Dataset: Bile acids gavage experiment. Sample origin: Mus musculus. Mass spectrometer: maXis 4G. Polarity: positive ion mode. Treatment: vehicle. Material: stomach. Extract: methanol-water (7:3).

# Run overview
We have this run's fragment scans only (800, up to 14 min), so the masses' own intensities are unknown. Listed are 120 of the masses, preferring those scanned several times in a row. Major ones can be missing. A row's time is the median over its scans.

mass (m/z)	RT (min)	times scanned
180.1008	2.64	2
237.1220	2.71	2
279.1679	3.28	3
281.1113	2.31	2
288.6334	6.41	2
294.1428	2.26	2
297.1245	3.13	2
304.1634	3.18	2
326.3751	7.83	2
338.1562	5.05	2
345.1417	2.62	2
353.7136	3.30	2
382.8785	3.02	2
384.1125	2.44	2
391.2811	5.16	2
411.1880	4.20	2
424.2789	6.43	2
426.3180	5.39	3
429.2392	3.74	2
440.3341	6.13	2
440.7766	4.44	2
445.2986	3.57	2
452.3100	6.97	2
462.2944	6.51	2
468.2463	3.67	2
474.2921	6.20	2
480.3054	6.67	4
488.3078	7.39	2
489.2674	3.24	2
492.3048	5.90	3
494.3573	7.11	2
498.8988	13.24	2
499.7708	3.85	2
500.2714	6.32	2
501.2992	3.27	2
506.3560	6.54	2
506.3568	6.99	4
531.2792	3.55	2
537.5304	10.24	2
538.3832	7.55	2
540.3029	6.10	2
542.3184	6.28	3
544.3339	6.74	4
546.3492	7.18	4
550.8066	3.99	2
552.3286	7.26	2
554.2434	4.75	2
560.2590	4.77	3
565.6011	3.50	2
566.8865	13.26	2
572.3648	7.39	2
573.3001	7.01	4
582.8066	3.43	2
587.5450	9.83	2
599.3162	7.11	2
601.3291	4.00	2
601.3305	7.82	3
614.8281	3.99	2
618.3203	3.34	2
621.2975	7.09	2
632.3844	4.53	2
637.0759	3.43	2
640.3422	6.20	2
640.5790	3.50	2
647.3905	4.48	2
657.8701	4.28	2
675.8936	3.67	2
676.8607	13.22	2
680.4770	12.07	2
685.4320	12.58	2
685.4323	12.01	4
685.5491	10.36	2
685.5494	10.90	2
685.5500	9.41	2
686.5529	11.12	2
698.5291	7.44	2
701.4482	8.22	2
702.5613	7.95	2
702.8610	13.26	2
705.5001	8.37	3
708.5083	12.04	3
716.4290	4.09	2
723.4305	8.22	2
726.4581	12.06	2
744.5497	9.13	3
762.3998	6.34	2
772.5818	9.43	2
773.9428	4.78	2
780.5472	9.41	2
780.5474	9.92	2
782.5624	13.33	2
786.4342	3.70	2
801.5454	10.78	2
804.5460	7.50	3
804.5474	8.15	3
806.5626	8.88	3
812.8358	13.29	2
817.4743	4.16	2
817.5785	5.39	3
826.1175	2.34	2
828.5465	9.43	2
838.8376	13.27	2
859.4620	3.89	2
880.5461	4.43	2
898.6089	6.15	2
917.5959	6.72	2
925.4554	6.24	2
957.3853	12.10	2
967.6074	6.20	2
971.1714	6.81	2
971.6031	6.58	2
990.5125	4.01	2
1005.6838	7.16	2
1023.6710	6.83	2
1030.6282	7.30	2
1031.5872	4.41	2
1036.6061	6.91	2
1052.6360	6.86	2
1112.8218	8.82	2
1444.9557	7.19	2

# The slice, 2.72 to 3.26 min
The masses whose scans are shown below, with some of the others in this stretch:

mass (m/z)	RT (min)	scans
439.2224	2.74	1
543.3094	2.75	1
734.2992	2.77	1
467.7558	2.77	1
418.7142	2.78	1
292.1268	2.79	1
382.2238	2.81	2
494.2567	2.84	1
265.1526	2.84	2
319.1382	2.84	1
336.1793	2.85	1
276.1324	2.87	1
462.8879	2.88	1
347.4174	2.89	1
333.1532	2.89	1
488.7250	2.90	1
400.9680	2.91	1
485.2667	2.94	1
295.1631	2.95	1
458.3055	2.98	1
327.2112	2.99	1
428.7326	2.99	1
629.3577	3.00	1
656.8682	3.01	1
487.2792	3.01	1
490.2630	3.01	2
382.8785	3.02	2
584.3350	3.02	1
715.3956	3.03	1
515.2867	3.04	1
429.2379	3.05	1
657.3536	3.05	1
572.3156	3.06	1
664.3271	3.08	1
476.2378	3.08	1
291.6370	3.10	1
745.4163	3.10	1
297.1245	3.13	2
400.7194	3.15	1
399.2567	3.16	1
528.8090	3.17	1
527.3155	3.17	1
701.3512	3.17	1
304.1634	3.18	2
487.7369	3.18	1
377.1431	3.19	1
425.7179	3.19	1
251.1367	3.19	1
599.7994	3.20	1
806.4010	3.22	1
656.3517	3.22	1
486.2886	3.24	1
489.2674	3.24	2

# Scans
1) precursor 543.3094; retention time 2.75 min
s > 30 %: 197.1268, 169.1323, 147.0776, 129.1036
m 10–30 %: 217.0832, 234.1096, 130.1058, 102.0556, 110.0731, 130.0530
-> Fragments with one fitting formula: 129.1036 C6H13N2O+, 102.0556 C4H8NO2+.

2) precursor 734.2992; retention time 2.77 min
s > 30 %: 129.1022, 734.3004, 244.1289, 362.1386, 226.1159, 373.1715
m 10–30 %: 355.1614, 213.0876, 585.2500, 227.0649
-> C29H48N7O13S+; most likely C29H47N7O13S as [M+H]+. No structure assigned.
Peaks:
- 129.1022: C6H13N2O+
- 226.1159: C5H16N5O5+
- 227.0649: C13H11N2S+
- 244.1289: C10H18N3O4+
- 734.3004: C29H48N7O13S+ (precursor)

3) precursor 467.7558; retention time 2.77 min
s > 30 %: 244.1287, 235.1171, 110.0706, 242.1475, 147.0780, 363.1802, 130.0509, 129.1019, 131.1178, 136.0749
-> Fragments with one fitting formula: 130.0509 C5H8NO3+.

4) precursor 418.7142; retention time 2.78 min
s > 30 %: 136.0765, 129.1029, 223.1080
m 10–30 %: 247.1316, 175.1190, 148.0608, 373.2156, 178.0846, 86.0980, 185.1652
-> Fragments with one fitting formula: 136.0765 C8H10NO+.

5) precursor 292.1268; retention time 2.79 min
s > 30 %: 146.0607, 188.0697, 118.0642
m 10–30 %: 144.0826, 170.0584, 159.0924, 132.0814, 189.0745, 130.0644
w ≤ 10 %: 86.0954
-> [M+H]+ of C14H17N3O4; a weak lead is NC(CO)C(=O)NC(Cc1c[nH]c2ccccc12)C(=O)O or something close to it. Likely class: Carboxylic acids and derivatives.
Peaks:
- 130.0644: C9H8N+
- 132.0814: C9H10N+
- 146.0607: C9H8NO+
- 159.0924: C10H11N2+
- 170.0584: C8H10O4+•

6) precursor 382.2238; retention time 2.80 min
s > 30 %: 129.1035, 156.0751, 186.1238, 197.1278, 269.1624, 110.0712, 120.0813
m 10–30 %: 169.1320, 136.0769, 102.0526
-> Fragments with one fitting formula: 136.0769 C8H10NO+, 129.1035 C6H13N2O+, 120.0813 C8H10N+, 110.0712 C5H8N3+.

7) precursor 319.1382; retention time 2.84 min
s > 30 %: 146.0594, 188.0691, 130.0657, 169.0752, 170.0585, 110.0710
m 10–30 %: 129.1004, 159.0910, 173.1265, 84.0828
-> Ion formula probably C15H19N4O4+.
Ranked candidates for C15H18N4O4 [M+H]+:
- NCC(=O)NCC(=O)NC(Cc1c[nH]c2ccccc12)C(=O)O 0.15
- Asn-Trp, NC(=O)CC(N)C(=O)NC(Cc1c[nH]c2ccccc12)C(=O)O 0.11
- NCC(=O)NC(Cc1c[nH]c2ccccc12)C(=O)NCC(=O)O 0.09
- CC(NC(N)=O)C(=O)NC(Cc1c[nH]c2ccccc12)C(=O)O (in silico) 0.03
- none of these 0.62
Peaks:
- 110.0710: C5H8N3+
- 130.0657: C9H8N+
- 188.0691: C9H8N4O+•

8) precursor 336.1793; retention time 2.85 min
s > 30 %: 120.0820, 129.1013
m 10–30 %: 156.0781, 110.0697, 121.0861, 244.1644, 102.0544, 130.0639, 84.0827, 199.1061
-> Ion formula probably C18H26NO5+.
Peaks:
- 102.0544: C4H8NO2+
- 120.0820: C8H10N+

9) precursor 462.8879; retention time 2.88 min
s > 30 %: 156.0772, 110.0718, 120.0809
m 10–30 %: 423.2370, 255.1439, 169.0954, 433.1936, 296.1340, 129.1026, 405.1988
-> Fragments with one fitting formula: 120.0809 C8H10N+.

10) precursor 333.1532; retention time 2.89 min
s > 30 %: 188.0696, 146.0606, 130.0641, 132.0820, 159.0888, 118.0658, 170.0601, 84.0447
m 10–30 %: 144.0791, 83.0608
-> C16H21N4O4+; most likely C16H20N4O4 as [M+H]+. No structure assigned. This scan alone may not settle the call.
Ranked candidates for C16H20N4O4 [M+H]+:
- NC(=O)C(N)CCC(=O)NC(Cc1c[nH]c2ccccc12)C(=O)O 0.17
- NC(=O)NCCCC(=O)NC(Cc1c[nH]c2ccccc12)C(=O)O (in silico) 0.03
- Glutaminyl-tryptophan, NC(=O)CCC(N)C(=O)NC(Cc1c[nH]c2ccccc12)C(=O)O 0.03
- none of these 0.77
Peaks:
- 83.0608: C4H7N2+
- 84.0447: C4H6NO+
- 118.0658: C8H8N+
- 132.0820: C9H10N+
- 146.0606: C9H8NO+
- 159.0888: C5H11N4O2+
- 170.0601: C11H8NO+
- 188.0696: C9H8N4O+•

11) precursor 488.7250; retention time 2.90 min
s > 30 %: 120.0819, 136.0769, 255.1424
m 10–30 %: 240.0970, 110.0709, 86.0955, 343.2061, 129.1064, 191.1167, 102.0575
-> Fragments with one fitting formula: 136.0769 C8H10NO+, 120.0819 C8H10N+, 110.0709 C5H8N3+.

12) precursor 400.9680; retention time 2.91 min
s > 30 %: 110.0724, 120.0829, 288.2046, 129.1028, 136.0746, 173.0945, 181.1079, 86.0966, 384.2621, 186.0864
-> Fragments with one fitting formula: 86.0966 C5H12N+.

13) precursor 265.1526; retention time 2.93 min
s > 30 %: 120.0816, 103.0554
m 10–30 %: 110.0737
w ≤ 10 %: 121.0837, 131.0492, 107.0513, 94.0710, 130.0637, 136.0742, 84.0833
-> [M+H]+ of C14H20N2O3; a weak lead is Phenylalanylvaline, CC(C)C(NC(=O)C(N)Cc1ccccc1)C(=O)O or something close to it. Likely class: Carboxylic acids and derivatives.
Peaks:
- 103.0554: C8H7+
- 120.0816: C8H10N+
- 131.0492: C9H7O+

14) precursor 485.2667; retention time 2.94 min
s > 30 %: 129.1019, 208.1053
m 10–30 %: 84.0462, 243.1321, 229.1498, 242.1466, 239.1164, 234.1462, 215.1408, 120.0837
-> No confident match or formula.

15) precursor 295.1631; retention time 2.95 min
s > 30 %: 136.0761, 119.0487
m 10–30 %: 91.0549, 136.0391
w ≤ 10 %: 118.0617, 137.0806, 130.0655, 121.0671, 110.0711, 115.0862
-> H-Tyr-Leu-OH, CC(C)CC(NC(=O)C(N)Cc1ccc(O)cc1)C(=O)O or a close isomer (C15H22N2O4, [M+H]+). Likely class: Carboxylic acids and derivatives.
Ranked candidates for C15H22N2O4 [M+H]+:
- H-Tyr-Leu-OH, CC(C)CC(NC(=O)C(N)Cc1ccc(O)cc1)C(=O)O 0.39
- H-Tyr-Ile-OH, CCC(C)C(NC(=O)C(N)Cc1ccc(O)cc1)C(=O)O 0.09
- none of these 0.52
Peaks:
- 91.0549: C7H7+
- 115.0862: C5H11N2O+
- 119.0487: C8H7O+
- 130.0655: C9H8N+
- 136.0391: C7H6NO2+
- 136.0761: C8H10NO+

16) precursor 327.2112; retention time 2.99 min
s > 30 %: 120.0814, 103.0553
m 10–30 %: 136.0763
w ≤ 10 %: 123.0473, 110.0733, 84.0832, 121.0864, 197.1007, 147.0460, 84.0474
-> Fragments with one fitting formula: 120.0814 C8H10N+, 103.0553 C8H7+.

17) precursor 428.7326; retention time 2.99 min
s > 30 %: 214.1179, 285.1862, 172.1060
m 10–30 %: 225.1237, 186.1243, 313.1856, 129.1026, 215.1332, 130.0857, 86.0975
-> Fragments with one fitting formula: 86.0975 C5H12N+.

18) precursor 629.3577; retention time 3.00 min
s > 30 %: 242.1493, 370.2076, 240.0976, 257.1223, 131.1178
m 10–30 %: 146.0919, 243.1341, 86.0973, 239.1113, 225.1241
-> C27H49N8O9+; most likely C27H48N8O9 as [M+H]+. No structure assigned. Likely class: Polypeptides.
Peaks:
- 86.0973: C5H12N+
- 131.1178: C6H15N2O+
- 225.1241: C11H17N2O3+
- 240.0976: C10H14N3O4+
- 243.1341: C11H19N2O4+

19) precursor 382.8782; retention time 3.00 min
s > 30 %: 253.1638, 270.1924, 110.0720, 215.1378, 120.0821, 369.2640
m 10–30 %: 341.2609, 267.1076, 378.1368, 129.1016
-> Fragments with one fitting formula: 120.0821 C8H10N+.

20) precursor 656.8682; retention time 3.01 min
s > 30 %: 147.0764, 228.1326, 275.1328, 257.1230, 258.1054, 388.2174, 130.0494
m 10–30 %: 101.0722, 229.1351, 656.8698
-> Fragments with one fitting formula: 147.0764 C5H11N2O3+, 101.0722 C4H9N2O+.

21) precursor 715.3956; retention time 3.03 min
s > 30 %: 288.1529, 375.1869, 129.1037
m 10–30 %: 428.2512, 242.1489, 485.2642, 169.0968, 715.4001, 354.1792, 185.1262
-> Fragments with one fitting formula: 129.1037 C6H13N2O+.

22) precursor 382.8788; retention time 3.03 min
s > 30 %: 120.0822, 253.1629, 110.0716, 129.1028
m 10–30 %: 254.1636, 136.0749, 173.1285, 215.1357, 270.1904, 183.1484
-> Fragments with one fitting formula: 120.0822 C8H10N+.

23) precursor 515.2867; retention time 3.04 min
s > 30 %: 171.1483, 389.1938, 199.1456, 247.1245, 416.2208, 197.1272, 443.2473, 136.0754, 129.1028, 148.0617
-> Not annotated.

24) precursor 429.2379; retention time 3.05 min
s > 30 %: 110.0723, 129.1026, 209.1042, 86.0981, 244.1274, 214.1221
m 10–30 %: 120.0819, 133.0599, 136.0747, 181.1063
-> Fragments with one fitting formula: 120.0819 C8H10N+.

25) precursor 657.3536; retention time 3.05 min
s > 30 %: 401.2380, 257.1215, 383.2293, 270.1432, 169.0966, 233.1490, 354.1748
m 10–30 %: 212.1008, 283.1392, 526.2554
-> C28H49N8O10+; most likely C28H48N8O10 as [M+H]+. No structure assigned.

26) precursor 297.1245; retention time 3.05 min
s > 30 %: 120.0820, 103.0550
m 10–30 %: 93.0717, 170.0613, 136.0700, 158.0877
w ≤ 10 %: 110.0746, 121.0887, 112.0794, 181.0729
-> C14H21N2O3S+; most likely C14H20N2O3S as [M+H]+. No structure assigned.
Peaks:
- 103.0550: C8H7+
- 120.0820: C8H10N+
- 170.0613: C11H8NO+

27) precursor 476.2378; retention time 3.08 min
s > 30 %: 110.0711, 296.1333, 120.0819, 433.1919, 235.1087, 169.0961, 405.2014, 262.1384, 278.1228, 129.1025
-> Fragments with one fitting formula: 120.0819 C8H10N+, 110.0711 C5H8N3+.

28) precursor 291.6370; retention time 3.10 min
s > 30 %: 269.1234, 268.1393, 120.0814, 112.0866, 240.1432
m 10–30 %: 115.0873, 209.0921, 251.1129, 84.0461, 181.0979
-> No annotation.

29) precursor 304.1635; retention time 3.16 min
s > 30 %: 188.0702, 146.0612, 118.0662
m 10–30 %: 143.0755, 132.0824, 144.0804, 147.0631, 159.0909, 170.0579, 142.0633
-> [M+H]+ of C16H21N3O3; a weak lead is Val-trp, CC(C)C(N)C(=O)NC(Cc1c[nH]c2ccccc12)C(=O)O or something close to it. Likely class: Carboxylic acids and derivatives.
Peaks:
- 118.0662: C8H8N+
- 144.0804: C10H10N+
- 146.0612: C9H8NO+
- 188.0702: C11H10NO2+

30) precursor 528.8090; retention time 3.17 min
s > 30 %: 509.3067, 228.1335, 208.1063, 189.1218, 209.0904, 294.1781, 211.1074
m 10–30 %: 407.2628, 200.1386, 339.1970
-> Not annotated.

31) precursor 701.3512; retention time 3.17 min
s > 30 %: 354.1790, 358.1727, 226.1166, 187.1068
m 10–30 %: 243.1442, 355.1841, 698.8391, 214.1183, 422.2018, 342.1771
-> Ranked ion formulas (unconfirmed): C42H48F3N2O4+ 0.84. Top candidate: [M+H]+ of C42H47F3N2O4.

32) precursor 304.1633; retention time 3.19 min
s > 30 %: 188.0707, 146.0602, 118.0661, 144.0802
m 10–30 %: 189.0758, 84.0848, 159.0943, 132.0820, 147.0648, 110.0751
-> [M+H]+ of C16H21N3O3; a weak lead is Val-trp, CC(C)C(N)C(=O)NC(Cc1c[nH]c2ccccc12)C(=O)O or something close to it. Likely class: Carboxylic acids and derivatives.
Peaks:
- 118.0661: C8H8N+
- 132.0820: C9H10N+
- 144.0802: C10H10N+
- 146.0602: C9H8NO+
- 188.0707: C11H10NO2+

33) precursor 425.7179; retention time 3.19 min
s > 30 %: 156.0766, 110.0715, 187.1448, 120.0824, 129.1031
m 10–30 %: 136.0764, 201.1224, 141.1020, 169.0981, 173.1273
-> Fragments with one fitting formula: 156.0766 C6H10N3O2+, 129.1031 C6H13N2O+.

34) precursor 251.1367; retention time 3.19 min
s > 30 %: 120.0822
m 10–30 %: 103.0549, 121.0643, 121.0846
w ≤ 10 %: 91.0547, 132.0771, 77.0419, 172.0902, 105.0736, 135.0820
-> [M+H]+ of C13H18N2O3; a weak lead is 2-[[(2S)-2-aminobutanoyl]amino]-3-phenylpropanoic acid, CCC(N)C(=O)NC(Cc1ccccc1)C(=O)O or something close to it. Likely class: Carboxylic acids and derivatives.
Peaks:
- 91.0547: C7H7+
- 103.0549: C8H7+
- 120.0822: C8H10N+
- 121.0643: C8H9O+

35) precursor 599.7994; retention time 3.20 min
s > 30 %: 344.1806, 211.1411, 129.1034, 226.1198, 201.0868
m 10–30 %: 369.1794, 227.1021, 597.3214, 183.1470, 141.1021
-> Fragments with one fitting formula: 129.1034 C6H13N2O+.

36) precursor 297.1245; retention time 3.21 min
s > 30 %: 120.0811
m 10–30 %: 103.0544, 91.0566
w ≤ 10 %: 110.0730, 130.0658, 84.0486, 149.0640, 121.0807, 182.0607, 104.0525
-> [M+H]+ of C14H20N2O3S; a weak lead is H-Met-Phe-OH, CSCCC(N)C(=O)NC(Cc1ccccc1)C(=O)O or something close to it. Likely class: Carboxylic acids and derivatives.
Ranked candidates for C14H20N2O3S [M+H]+:
- H-Met-Phe-OH, CSCCC(N)C(=O)NC(Cc1ccccc1)C(=O)O 0.10
- H-Phe-Met-OH, CSCCC(NC(=O)C(N)Cc1ccccc1)C(=O)O 0.04
- none of these 0.86
Peaks:
- 103.0544: C8H7+
- 104.0525: C4H10NS+
- 120.0811: C8H10N+
- 121.0807: C4H13N2S+
- 130.0658: C9H8N+
- 149.0640: C6H13O2S+
- 182.0607: C12H8NO+

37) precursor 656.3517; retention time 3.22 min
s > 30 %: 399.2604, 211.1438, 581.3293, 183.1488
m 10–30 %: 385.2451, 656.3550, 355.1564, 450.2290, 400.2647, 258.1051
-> Unassigned.

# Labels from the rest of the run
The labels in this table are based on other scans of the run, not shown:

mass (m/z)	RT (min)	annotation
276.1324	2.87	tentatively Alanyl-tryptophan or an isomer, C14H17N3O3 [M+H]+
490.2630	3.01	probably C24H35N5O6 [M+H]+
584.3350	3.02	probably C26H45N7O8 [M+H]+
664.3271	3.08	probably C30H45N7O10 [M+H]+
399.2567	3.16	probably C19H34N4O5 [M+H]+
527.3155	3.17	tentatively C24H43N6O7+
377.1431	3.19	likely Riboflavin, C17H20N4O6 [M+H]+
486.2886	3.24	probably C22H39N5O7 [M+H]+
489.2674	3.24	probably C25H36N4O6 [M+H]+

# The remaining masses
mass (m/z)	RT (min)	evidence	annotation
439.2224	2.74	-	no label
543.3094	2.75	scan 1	no label
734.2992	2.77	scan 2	probably C29H47N7O13S [M+H]+
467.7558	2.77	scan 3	no label
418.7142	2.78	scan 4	no label
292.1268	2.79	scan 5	tentatively NC(CO)C(=O)NC(Cc1c[nH]c2ccccc12)C(=O)O or an isomer, C14H17N3O4 [M+H]+
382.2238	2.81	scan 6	no label
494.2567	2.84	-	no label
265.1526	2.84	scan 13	tentatively Phenylalanylvaline or an isomer, C14H20N2O3 [M+H]+
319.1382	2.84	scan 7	tentatively C15H19N4O4+
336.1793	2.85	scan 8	tentatively C18H26NO5+
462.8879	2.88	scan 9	no label
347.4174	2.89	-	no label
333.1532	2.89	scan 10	probably C16H20N4O4 [M+H]+
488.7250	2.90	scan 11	no label
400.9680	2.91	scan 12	no label
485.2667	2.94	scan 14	no label
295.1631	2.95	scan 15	H-Tyr-Leu-OH or an isomer, C15H22N2O4 [M+H]+
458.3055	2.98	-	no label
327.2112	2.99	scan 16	no label
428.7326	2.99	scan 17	no label
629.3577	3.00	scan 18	probably C27H48N8O9 [M+H]+
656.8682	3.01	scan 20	no label
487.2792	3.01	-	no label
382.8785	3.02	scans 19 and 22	no label
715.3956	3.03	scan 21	no label
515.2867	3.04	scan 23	no label
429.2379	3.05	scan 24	no label
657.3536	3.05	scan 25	probably C28H48N8O10 [M+H]+
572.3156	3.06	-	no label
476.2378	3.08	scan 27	no label
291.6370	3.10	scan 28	no label
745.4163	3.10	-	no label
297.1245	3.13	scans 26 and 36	tentatively H-Met-Phe-OH or an isomer, C14H20N2O3S [M+H]+
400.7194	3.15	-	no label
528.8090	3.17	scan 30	no label
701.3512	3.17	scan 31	no label
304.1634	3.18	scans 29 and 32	tentatively Val-trp or an isomer, C16H21N3O3 [M+H]+
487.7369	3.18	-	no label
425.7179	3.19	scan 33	no label
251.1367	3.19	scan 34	tentatively 2-[[(2S)-2-aminobutanoyl]amino]-3-phenylpropanoic acid or an isomer, C13H18N2O3 [M+H]+
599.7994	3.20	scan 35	no label
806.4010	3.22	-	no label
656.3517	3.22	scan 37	no label